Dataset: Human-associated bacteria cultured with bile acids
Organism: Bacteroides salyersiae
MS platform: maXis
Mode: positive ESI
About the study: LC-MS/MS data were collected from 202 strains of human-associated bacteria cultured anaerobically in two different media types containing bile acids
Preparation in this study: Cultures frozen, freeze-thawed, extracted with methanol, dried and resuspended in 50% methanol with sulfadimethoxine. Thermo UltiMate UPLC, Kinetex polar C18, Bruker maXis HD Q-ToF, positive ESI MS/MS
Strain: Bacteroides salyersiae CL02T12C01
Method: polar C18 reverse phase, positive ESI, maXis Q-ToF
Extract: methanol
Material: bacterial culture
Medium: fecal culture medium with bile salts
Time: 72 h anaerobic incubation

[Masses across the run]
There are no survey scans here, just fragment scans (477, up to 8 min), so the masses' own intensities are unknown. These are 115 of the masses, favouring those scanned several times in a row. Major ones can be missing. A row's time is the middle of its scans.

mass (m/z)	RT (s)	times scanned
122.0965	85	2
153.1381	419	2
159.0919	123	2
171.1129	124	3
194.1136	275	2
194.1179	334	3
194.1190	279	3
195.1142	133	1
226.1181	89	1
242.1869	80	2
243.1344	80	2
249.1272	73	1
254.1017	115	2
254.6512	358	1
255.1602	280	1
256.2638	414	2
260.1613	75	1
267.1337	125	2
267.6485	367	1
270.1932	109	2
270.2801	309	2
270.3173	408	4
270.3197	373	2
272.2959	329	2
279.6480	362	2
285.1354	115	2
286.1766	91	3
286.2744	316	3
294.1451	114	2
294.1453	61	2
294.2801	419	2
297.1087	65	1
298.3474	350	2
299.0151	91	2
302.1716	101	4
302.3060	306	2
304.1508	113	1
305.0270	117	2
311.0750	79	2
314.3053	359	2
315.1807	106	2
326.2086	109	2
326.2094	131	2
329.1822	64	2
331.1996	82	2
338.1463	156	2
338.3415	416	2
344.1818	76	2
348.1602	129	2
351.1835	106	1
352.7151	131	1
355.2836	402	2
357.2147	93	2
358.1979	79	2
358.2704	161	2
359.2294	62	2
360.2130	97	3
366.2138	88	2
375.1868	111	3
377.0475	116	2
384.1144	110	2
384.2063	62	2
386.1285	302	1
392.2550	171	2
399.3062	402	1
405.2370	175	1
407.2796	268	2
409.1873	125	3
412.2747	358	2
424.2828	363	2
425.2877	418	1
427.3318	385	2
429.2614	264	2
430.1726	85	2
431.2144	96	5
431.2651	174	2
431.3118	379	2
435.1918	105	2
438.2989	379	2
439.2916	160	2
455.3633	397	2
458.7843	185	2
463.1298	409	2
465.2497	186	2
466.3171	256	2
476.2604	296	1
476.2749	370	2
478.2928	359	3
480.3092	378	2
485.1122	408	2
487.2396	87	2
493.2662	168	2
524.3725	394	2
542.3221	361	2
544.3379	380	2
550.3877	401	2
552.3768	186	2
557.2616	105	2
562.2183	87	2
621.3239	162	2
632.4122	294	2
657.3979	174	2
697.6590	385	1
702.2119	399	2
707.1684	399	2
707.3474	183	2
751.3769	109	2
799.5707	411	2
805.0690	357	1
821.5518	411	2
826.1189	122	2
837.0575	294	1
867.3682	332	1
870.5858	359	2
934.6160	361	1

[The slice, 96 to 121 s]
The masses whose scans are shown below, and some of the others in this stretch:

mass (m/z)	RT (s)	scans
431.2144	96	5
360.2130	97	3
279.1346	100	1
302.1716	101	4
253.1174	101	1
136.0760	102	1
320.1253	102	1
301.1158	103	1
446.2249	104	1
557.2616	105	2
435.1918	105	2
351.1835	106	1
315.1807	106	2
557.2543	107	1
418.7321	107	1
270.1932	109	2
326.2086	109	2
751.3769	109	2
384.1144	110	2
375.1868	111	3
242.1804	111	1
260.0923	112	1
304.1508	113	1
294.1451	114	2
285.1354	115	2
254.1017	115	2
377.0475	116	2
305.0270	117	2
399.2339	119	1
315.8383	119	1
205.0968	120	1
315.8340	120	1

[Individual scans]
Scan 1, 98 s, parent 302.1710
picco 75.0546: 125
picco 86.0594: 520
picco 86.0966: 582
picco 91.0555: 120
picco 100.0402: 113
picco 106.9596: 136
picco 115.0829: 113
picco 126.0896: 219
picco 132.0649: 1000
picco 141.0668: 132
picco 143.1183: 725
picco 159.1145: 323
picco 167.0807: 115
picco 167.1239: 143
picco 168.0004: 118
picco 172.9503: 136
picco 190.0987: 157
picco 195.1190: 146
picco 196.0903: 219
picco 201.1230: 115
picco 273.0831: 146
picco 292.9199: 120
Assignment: Best ion formula, uncertain: C13H24N3O5+.
Structure candidates for C13H23N3O5 [M+H]+, most likely first:
  CC(C)CC(NC(=O)CN)C(=O)N1CC(O)CC1C(=O)O, p=19%
  CCC(C)C(NC(=O)CN)C(=O)N1CC(O)CC1C(=O)O (in silico), p=3%
  CC(C)CC(N)C(=O)NCC(=O)N1CC(O)CC1C(=O)O (in silico), p=3%
  something else, p=75%
Peak assignments:
  201.1230 C9H17N2O3+
  190.0987 C12H14O2+•
  167.0807 C8H11N2O2+
  143.1183 C7H15N2O+
  132.0649 C5H10NO3+
  100.0402 C4H6NO2+
  86.0966 C5H12N+
  86.0594 C4H8NO+
  75.0546 C2H7N2O+

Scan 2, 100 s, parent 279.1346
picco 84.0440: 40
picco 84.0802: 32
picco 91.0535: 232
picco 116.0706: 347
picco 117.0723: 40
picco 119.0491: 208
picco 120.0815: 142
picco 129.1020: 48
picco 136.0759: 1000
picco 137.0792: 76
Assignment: Formula C14H18N2O4, ion [M+H]+. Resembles tyrosyl-proline (c1(CC(N)C(=O)N2CCCC2C(=O)O)ccc(O)cc1) but not peak for peak; possibly an isomer.
Peak assignments:
  136.0759 C8H10NO+
  120.0815 C8H10N+
  119.0491 C8H7O+
  116.0706 C5H10NO2+
  91.0535 C7H7+
  84.0802 C5H10N+
  84.0440 C4H6NO+

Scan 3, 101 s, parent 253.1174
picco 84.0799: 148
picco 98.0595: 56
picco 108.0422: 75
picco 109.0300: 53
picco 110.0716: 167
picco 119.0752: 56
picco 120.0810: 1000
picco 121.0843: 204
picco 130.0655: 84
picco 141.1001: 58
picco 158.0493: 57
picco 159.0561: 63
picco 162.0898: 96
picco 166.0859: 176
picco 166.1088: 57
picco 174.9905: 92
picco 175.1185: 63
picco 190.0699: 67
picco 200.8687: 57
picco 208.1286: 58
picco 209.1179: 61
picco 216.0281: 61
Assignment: Likely formula C12H16N2O4 ([M+H]+, ion C12H17N2O4+). A better scan would help confirm this.
Structure candidates for C12H16N2O4 [M+H]+, most likely first:
  H-Phe-Ser-OH, NC(Cc1ccccc1)C(=O)NC(CO)C(=O)O, p=8%
  Ser-phe, NC(CO)C(=O)NC(Cc1ccccc1)C(=O)O, p=4%
  something else, p=88%
Peak assignments:
  166.0859 C9H12NO2+ (C3H5NO2 lost)
  159.0561 C9H7N2O+
  130.0655 C9H8N+
  120.0810 C8H10N+
  98.0595 C5H8NO+
  84.0799 C5H10N+

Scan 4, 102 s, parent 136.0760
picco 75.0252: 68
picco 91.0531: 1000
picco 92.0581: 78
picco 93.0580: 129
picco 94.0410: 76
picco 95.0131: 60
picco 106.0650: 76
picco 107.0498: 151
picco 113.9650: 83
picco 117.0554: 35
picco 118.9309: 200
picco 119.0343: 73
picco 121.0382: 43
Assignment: Composition C8H10NO+; not identified further. A better scan would help confirm this.

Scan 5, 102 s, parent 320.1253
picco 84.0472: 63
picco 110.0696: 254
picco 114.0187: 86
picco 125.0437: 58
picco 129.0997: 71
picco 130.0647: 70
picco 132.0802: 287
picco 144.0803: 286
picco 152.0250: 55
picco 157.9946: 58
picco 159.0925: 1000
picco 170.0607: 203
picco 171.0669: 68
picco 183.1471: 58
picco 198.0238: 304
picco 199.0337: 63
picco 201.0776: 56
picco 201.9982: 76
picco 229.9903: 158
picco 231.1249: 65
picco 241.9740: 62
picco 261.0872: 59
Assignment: Likely formula C15H17N3O5 ([M+H]+, ion C15H18N3O5+).
Structure candidates for C15H17N3O5 [M+H]+, most likely first:
  Tryptophyl-Aspartate, NC(Cc1c[nH]c2ccccc12)C(=O)NC(CC(=O)O)C(=O)O, p=43%
  something else, p=57%
Peak assignments:
  261.0872 C13H13N2O4+ (C2H5NO lost)
  199.0337 C7H7N2O5+
  170.0607 C11H8NO+
  159.0925 C10H11N2+
  144.0803 C10H10N+
  132.0802 C9H10N+
  130.0647 C9H8N+
  125.0437 C3H9O5+
  114.0187 C4H4NO3+

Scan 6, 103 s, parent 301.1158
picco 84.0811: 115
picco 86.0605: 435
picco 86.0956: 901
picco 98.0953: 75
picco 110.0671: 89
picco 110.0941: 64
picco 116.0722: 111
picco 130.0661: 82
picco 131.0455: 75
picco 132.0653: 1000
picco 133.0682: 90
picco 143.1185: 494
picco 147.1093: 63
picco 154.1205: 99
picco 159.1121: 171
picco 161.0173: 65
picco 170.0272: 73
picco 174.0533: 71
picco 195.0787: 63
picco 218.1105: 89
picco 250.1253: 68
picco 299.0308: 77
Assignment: Appears at about the same time as scan 2, and together they fit one molecule, C14H18N2O4, as [M+H]+ there and [M+Na]+ here. That would make the ion C14H18N2NaO4+.
Peak assignments:
  195.0787 C12H12NaO+
  174.0533 C8H9NNaO2+
  159.1121 C7H15N2O2+
  143.1185 C7H15N2O+
  132.0653 C5H10NO3+
  131.0455 C4H7N2O3+
  110.0941 C5H13NNa+
  86.0956 C5H12N+
  86.0605 C4H8NO+
  84.0811 C5H10N+

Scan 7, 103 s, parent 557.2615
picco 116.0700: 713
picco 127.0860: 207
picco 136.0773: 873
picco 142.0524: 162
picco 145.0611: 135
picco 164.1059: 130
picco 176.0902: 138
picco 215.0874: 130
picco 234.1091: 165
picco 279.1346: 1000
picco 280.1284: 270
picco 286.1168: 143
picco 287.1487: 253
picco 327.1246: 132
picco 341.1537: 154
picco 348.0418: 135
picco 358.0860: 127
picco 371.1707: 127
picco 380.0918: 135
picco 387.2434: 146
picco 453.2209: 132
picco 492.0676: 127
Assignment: Composition C28H37N4O8+; not identified further. A better scan would help confirm this.
Peak assignments:
  453.2209 C22H33N2O8+
  387.2434 C26H31N2O+
  327.1246 C19H19O5+
  286.1168 C15H16N3O3+
  280.1284 C13H18N3O4+
  279.1346 C14H19N2O4+
  234.1091 C8H16N3O5+
  215.0874 C5H15N2O7+
  164.1059 C8H12N4+•
  145.0611 C5H9N2O3+
  142.0524 C9H6N2+•
  127.0860 C6H11N2O+
  116.0700 C5H10NO2+

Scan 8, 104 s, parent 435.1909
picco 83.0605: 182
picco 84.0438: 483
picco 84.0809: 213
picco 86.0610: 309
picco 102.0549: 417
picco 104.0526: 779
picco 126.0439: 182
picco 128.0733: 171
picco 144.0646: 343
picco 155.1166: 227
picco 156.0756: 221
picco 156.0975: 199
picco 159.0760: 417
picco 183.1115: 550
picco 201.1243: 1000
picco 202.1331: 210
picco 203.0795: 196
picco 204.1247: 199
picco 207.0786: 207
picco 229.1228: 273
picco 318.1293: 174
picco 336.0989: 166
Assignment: Best ion formula, uncertain: C17H31N4O7S+.
Peak assignments:
  336.0989 C12H20N2O7S+•
  318.1293 C12H20N3O7+
  229.1228 C15H17O2+
  204.1247 C12H16N2O+•
  202.1331 C12H16N3+
  201.1243 C9H17N2O3+
  159.0760 C6H11N2O3+
  144.0646 C6H10NO3+
  104.0526 C4H10NS+
  102.0549 C4H8NO2+
  86.0610 C4H8NO+
  84.0809 C5H10N+
  84.0438 C4H6NO+
  83.0605 C4H7N2+

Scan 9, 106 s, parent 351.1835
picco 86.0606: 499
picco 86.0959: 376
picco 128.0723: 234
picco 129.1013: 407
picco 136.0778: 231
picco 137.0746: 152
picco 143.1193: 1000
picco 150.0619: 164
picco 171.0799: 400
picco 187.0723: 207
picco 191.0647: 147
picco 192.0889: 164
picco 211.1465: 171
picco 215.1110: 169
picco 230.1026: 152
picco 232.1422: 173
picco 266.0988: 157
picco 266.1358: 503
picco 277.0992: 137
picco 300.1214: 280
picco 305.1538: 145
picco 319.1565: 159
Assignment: Best ion formula, uncertain: C19H28ClN2O2+. A better scan would help confirm this.

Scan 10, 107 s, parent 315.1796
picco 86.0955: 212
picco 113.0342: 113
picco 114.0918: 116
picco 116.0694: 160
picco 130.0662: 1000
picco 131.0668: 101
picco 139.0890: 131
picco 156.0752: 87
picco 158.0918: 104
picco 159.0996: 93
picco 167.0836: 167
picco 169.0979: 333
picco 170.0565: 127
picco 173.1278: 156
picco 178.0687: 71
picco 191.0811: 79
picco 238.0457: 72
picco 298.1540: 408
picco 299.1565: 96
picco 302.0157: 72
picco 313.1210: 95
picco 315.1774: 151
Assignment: Likely formula C17H22N4O2 ([M+H]+, ion C17H23N4O2+). A better scan would help confirm this.
Peak assignments:
  298.1540 C17H20N3O2+ (NH3 lost)
  191.0811 C10H11N2O2+
  173.1278 C8H17N2O2+
  169.0979 C8H13N2O2+
  158.0918 C6H12N3O2+
  114.0918 C6H12NO+
  113.0342 C4H5N2O2+
  86.0955 C5H12N+

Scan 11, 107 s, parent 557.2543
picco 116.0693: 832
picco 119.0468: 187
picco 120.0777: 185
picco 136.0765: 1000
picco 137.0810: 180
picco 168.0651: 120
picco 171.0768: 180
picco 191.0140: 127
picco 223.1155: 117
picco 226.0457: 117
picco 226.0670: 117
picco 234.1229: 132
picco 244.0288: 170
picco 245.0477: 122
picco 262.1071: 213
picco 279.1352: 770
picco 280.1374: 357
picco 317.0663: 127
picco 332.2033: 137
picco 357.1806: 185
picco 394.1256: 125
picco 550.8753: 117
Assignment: By mass alone: 136.0765 C8H10NO+. Commonly read as 136.0765 (tyrosine immonium), though other structures fit.

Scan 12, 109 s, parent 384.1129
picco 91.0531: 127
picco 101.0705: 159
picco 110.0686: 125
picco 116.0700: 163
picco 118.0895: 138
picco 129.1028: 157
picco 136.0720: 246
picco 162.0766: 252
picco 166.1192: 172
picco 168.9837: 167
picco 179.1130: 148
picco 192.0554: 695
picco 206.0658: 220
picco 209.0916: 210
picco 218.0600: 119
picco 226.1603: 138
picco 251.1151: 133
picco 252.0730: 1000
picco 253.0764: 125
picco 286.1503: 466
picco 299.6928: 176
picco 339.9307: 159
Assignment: Likely S-N6-succinyladenosine, O=C(O)CC(Nc1ncnc2c1ncn2C1OC(CO)C(O)C1O)C(=O)O (C14H17N5O8, [M+H]+). A better scan would help confirm this.
Structure candidates for C14H17N5O8 [M+H]+, most likely first:
  S-N6-succinyladenosine, O=C(O)CC(Nc1ncnc2c1ncn2C1OC(CO)C(O)C1O)C(=O)O, p=77%
  something else, p=23%
Peak assignments:
  252.0730 C9H10N5O4+ (piece *n1cnc2c(NC(CC(=O)O)C(=O)O)ncnc21)
  209.0916 C10H13N2O3+
  206.0658 C7H12NO6+
  136.0720 C3H10N3O3+
  129.1028 C6H13N2O+
  116.0700 C5H10NO2+
  101.0705 C4H9N2O+

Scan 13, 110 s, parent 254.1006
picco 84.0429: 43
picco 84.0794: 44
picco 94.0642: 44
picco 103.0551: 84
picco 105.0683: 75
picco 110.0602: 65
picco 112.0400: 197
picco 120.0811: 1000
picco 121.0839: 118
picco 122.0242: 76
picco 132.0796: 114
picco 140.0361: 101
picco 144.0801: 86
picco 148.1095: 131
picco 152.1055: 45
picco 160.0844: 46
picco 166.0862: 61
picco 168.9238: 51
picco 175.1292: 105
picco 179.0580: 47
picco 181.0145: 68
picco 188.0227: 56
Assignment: Best ion formula, uncertain: C12H16NO5+. A better scan would help confirm this.
Peak assignments:
  166.0862 C9H12NO2+ (C3H4O3 lost)
  144.0801 C10H10N+
  122.0242 C6H4NO2+
  120.0811 C8H10N+
  112.0400 C5H6NO2+
  110.0602 C6H8NO+
  103.0551 C8H7+
  94.0642 C6H8N+

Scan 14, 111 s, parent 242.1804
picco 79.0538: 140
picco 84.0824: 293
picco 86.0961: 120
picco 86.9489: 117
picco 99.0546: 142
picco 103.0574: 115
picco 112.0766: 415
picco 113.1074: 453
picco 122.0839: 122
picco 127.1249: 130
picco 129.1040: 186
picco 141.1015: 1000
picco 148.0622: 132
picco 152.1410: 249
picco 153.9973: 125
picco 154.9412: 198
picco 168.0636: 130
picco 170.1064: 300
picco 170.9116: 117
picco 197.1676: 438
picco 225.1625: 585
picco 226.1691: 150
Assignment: No annotation.

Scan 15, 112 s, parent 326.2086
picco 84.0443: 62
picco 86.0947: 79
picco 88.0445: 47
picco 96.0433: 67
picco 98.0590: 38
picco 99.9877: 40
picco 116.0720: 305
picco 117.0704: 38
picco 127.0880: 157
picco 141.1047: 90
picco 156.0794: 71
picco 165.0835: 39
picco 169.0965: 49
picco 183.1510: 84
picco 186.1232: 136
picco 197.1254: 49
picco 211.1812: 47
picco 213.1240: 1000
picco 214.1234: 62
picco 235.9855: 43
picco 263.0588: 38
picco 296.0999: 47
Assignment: Likely formula C16H27N3O4 ([M+H]+, ion C16H28N3O4+).
Structure candidates for C16H27N3O4 [M+H]+, most likely first:
  Ile-Pro-Pro, CCC(C)C(N)C(=O)N1CCCC1C(=O)N1CCCC1C(=O)O, p=39%
  Leu-Pro-Pro, CC(C)CC(N)C(=O)N1CCCC1C(=O)N1CCCC1C(=O)O, p=30%
  something else, p=31%
Peak assignments:
  214.1234 C14H16NO+
  213.1240 C10H17N2O3+
  211.1812 C12H23N2O+
  186.1232 C8H16N3O2+
  169.0965 C8H13N2O2+
  84.0443 C4H6NO+

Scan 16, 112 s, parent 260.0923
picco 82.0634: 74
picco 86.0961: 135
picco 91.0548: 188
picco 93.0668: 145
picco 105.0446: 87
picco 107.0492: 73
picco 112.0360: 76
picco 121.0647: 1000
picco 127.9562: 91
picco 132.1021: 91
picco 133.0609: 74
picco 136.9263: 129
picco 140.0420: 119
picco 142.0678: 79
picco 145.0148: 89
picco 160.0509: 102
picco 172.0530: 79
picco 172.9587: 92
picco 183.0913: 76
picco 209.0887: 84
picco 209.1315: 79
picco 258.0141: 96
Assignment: Best ion formula, uncertain: C14H14NO4+.
Peak assignments:
  160.0509 C10H8O2+•
  121.0647 C8H9O+
  107.0492 C7H7O+
  91.0548 C7H7+

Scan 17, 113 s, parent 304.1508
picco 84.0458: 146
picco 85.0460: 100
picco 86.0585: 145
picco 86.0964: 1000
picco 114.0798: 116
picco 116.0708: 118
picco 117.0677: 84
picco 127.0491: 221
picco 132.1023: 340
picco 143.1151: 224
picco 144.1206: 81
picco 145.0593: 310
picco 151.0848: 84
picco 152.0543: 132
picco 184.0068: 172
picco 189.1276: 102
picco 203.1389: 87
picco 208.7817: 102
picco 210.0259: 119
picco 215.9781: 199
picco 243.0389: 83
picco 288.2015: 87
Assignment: Composition C12H22N3O6+; not identified further. A better scan would help confirm this.

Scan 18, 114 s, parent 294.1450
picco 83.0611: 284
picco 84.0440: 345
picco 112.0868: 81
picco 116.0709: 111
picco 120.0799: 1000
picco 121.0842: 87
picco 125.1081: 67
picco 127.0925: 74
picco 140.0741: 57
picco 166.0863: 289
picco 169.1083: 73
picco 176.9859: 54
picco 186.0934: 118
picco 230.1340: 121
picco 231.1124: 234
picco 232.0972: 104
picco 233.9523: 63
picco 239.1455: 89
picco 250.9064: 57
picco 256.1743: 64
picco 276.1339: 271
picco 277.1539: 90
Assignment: [M+H]+ of C14H19N3O4; a weak lead is Gln-Phe, NC(=O)CCC(N)C(=O)NC(Cc1ccccc1)C(=O)O or something close to it.
Peak assignments:
  276.1339 C14H18N3O3+ (H2O lost)
  232.0972 C13H14NO3+ (CH6N2O lost)
  231.1124 C13H15N2O2+ (CH5NO2 lost)
  166.0863 C9H12NO2+
  125.1081 C7H13N2+
  120.0799 C8H10N+
  116.0709 C5H10NO2+
  112.0868 C5H10N3+
  84.0440 C4H6NO+
  83.0611 C4H7N2+

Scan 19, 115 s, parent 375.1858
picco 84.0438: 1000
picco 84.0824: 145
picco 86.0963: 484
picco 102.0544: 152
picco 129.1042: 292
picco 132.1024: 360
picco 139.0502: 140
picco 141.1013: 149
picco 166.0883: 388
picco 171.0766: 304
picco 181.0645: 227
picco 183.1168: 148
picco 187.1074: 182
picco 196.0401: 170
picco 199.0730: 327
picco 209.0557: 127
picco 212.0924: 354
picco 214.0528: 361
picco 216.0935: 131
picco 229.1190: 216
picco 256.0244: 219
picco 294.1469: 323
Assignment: Likely formula C15H26N4O7 ([M+H]+, ion C15H27N4O7+). A better scan would help confirm this.
Structure candidates for C15H26N4O7 [M+H]+, most likely first:
  Glu-Asn-Leu, CC(C)CC(NC(=O)C(CC(N)=O)NC(=O)C(N)CCC(=O)O)C(=O)O, p=17%
  Glu-Asn-Ile, CCC(C)C(NC(=O)C(CC(N)=O)NC(=O)C(N)CCC(=O)O)C(=O)O, p=6%
  something else, p=77%
Peak assignments:
  229.1190 C10H17N2O4+
  212.0924 C10H14NO4+
  199.0730 C11H9N3O+•
  187.1074 C8H15N2O3+
  181.0645 C13H9O+
  171.0766 C7H11N2O3+
  141.1013 C7H13N2O+
  139.0502 C6H7N2O2+
  132.1024 C6H14NO2+
  102.0544 C4H8NO2+
  86.0963 C5H12N+
  84.0438 C4H6NO+

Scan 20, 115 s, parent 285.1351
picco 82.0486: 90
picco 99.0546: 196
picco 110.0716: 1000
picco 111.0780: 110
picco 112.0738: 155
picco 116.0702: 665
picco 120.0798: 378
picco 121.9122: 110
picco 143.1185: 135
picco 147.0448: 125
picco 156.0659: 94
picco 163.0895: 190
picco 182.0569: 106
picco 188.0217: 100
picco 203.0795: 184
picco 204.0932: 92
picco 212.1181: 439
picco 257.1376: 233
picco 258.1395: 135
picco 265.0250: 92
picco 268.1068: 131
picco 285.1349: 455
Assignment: Best ion formula, uncertain: C15H17N4O2+.
Structure candidates for C15H16N4O2 [M+H]+, most likely first:
  CYCLO(-HIS-PHE), O=C1NC(Cc2cnc[nH]2)C(=O)NC1Cc1ccccc1, p=32%
  something else, p=68%
Peak assignments:
  285.1349 C15H17N4O2+ precursor
  268.1068 C15H14N3O2+ (NH3 lost)
  212.1181 C13H14N3+ (C2H3NO2 lost)
  147.0448 C9H7O2+
  120.0798 C8H10N+
  116.0702 C5H10NO2+
  110.0716 C5H8N3+
  99.0546 C4H7N2O+

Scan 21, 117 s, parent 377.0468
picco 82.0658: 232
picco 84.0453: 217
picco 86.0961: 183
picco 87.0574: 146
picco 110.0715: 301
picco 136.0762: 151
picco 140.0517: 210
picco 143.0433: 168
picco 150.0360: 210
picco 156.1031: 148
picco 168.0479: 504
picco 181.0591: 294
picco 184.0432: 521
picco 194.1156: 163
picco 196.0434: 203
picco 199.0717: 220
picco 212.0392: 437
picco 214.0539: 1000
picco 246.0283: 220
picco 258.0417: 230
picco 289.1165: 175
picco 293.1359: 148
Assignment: By mass alone: 136.0762 C8H10NO+, 86.0961 C5H12N+, 84.0453 C4H6NO+, 82.0658 C5H8N+. Commonly read as 136.0762 (tyrosine immonium), 86.0961 (leucine or isoleucine immonium), 84.0453 (glutamate or glutamine fragment), though other structures fit.

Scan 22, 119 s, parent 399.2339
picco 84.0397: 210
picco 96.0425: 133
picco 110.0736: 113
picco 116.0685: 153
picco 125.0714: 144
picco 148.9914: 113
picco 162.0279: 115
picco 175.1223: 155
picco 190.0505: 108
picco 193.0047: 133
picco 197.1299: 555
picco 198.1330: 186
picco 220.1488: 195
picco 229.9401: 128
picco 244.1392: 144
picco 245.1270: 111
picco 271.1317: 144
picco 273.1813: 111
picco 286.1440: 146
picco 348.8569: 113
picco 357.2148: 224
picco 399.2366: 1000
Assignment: Best ion formula, uncertain: C17H31N6O5+. A better scan would help confirm this.
Peak assignments:
  399.2366 C17H31N6O5+ precursor
  357.2148 C16H29N4O5+ (CH2N2 lost)
  286.1440 C15H18N4O2+•
  271.1317 C15H17N3O2+•
  245.1270 C14H17N2O2+
  244.1392 C9H18N5O3+
  190.0505 C10H8NO3+
  175.1223 C11H15N2+
  125.0714 C6H9N2O+

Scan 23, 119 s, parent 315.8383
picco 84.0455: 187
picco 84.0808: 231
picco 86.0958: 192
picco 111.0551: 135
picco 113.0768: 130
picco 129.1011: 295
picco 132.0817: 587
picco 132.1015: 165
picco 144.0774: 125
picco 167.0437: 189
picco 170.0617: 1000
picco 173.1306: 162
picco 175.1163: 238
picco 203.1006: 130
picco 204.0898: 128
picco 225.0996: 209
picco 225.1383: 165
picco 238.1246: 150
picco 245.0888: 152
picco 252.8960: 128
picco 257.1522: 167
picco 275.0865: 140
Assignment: By mass alone: 111.0551 C5H7N2O+, 86.0958 C5H12N+, 84.0808 C5H10N+. Commonly read as 86.0958 (leucine or isoleucine immonium), 84.0808 (lysine or pipecolate immonium), though other structures fit.

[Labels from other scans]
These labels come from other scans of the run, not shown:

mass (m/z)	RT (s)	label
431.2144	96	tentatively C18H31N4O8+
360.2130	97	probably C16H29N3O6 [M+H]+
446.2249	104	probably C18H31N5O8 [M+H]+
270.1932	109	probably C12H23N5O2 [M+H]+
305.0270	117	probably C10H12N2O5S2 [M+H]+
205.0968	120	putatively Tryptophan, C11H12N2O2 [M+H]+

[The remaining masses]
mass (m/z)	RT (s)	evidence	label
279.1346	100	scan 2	tentatively tyrosyl-proline or an isomer, C14H18N2O4 [M+H]+
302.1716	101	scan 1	tentatively C13H24N3O5+
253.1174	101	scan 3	probably C12H16N2O4 [M+H]+
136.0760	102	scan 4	probably C8H10NO+
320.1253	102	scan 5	probably C15H17N3O5 [M+H]+
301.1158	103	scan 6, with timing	probably [M+Na]+ of the molecule that gives 279.1346 (tentatively tyrosyl-proline or an isomer)
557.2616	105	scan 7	probably C28H37N4O8+
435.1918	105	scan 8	tentatively C17H31N4O7S+
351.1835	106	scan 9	tentatively C19H28ClN2O2+
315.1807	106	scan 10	probably C17H22N4O2 [M+H]+
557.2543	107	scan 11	unassigned
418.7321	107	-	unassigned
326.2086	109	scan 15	probably C16H27N3O4 [M+H]+
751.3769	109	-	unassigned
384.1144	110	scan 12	likely S-N6-succinyladenosine, C14H17N5O8 [M+H]+
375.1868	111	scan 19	probably C15H26N4O7 [M+H]+
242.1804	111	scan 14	unassigned
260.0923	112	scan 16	tentatively C14H14NO4+
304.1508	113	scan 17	probably C12H22N3O6+
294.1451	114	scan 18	tentatively Gln-Phe or an isomer, C14H19N3O4 [M+H]+
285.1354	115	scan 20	tentatively C15H17N4O2+
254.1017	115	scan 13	tentatively C12H16NO5+
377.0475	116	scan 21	unassigned
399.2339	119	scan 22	tentatively C17H31N6O5+
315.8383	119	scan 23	unassigned
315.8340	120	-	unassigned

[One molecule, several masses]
- At 100 s, 2 masses probably come from one molecule, tentatively tyrosyl-proline or an isomer (C14H18N2O4): 279.1346 [M+H]+ and 301.1158 [M+Na]+.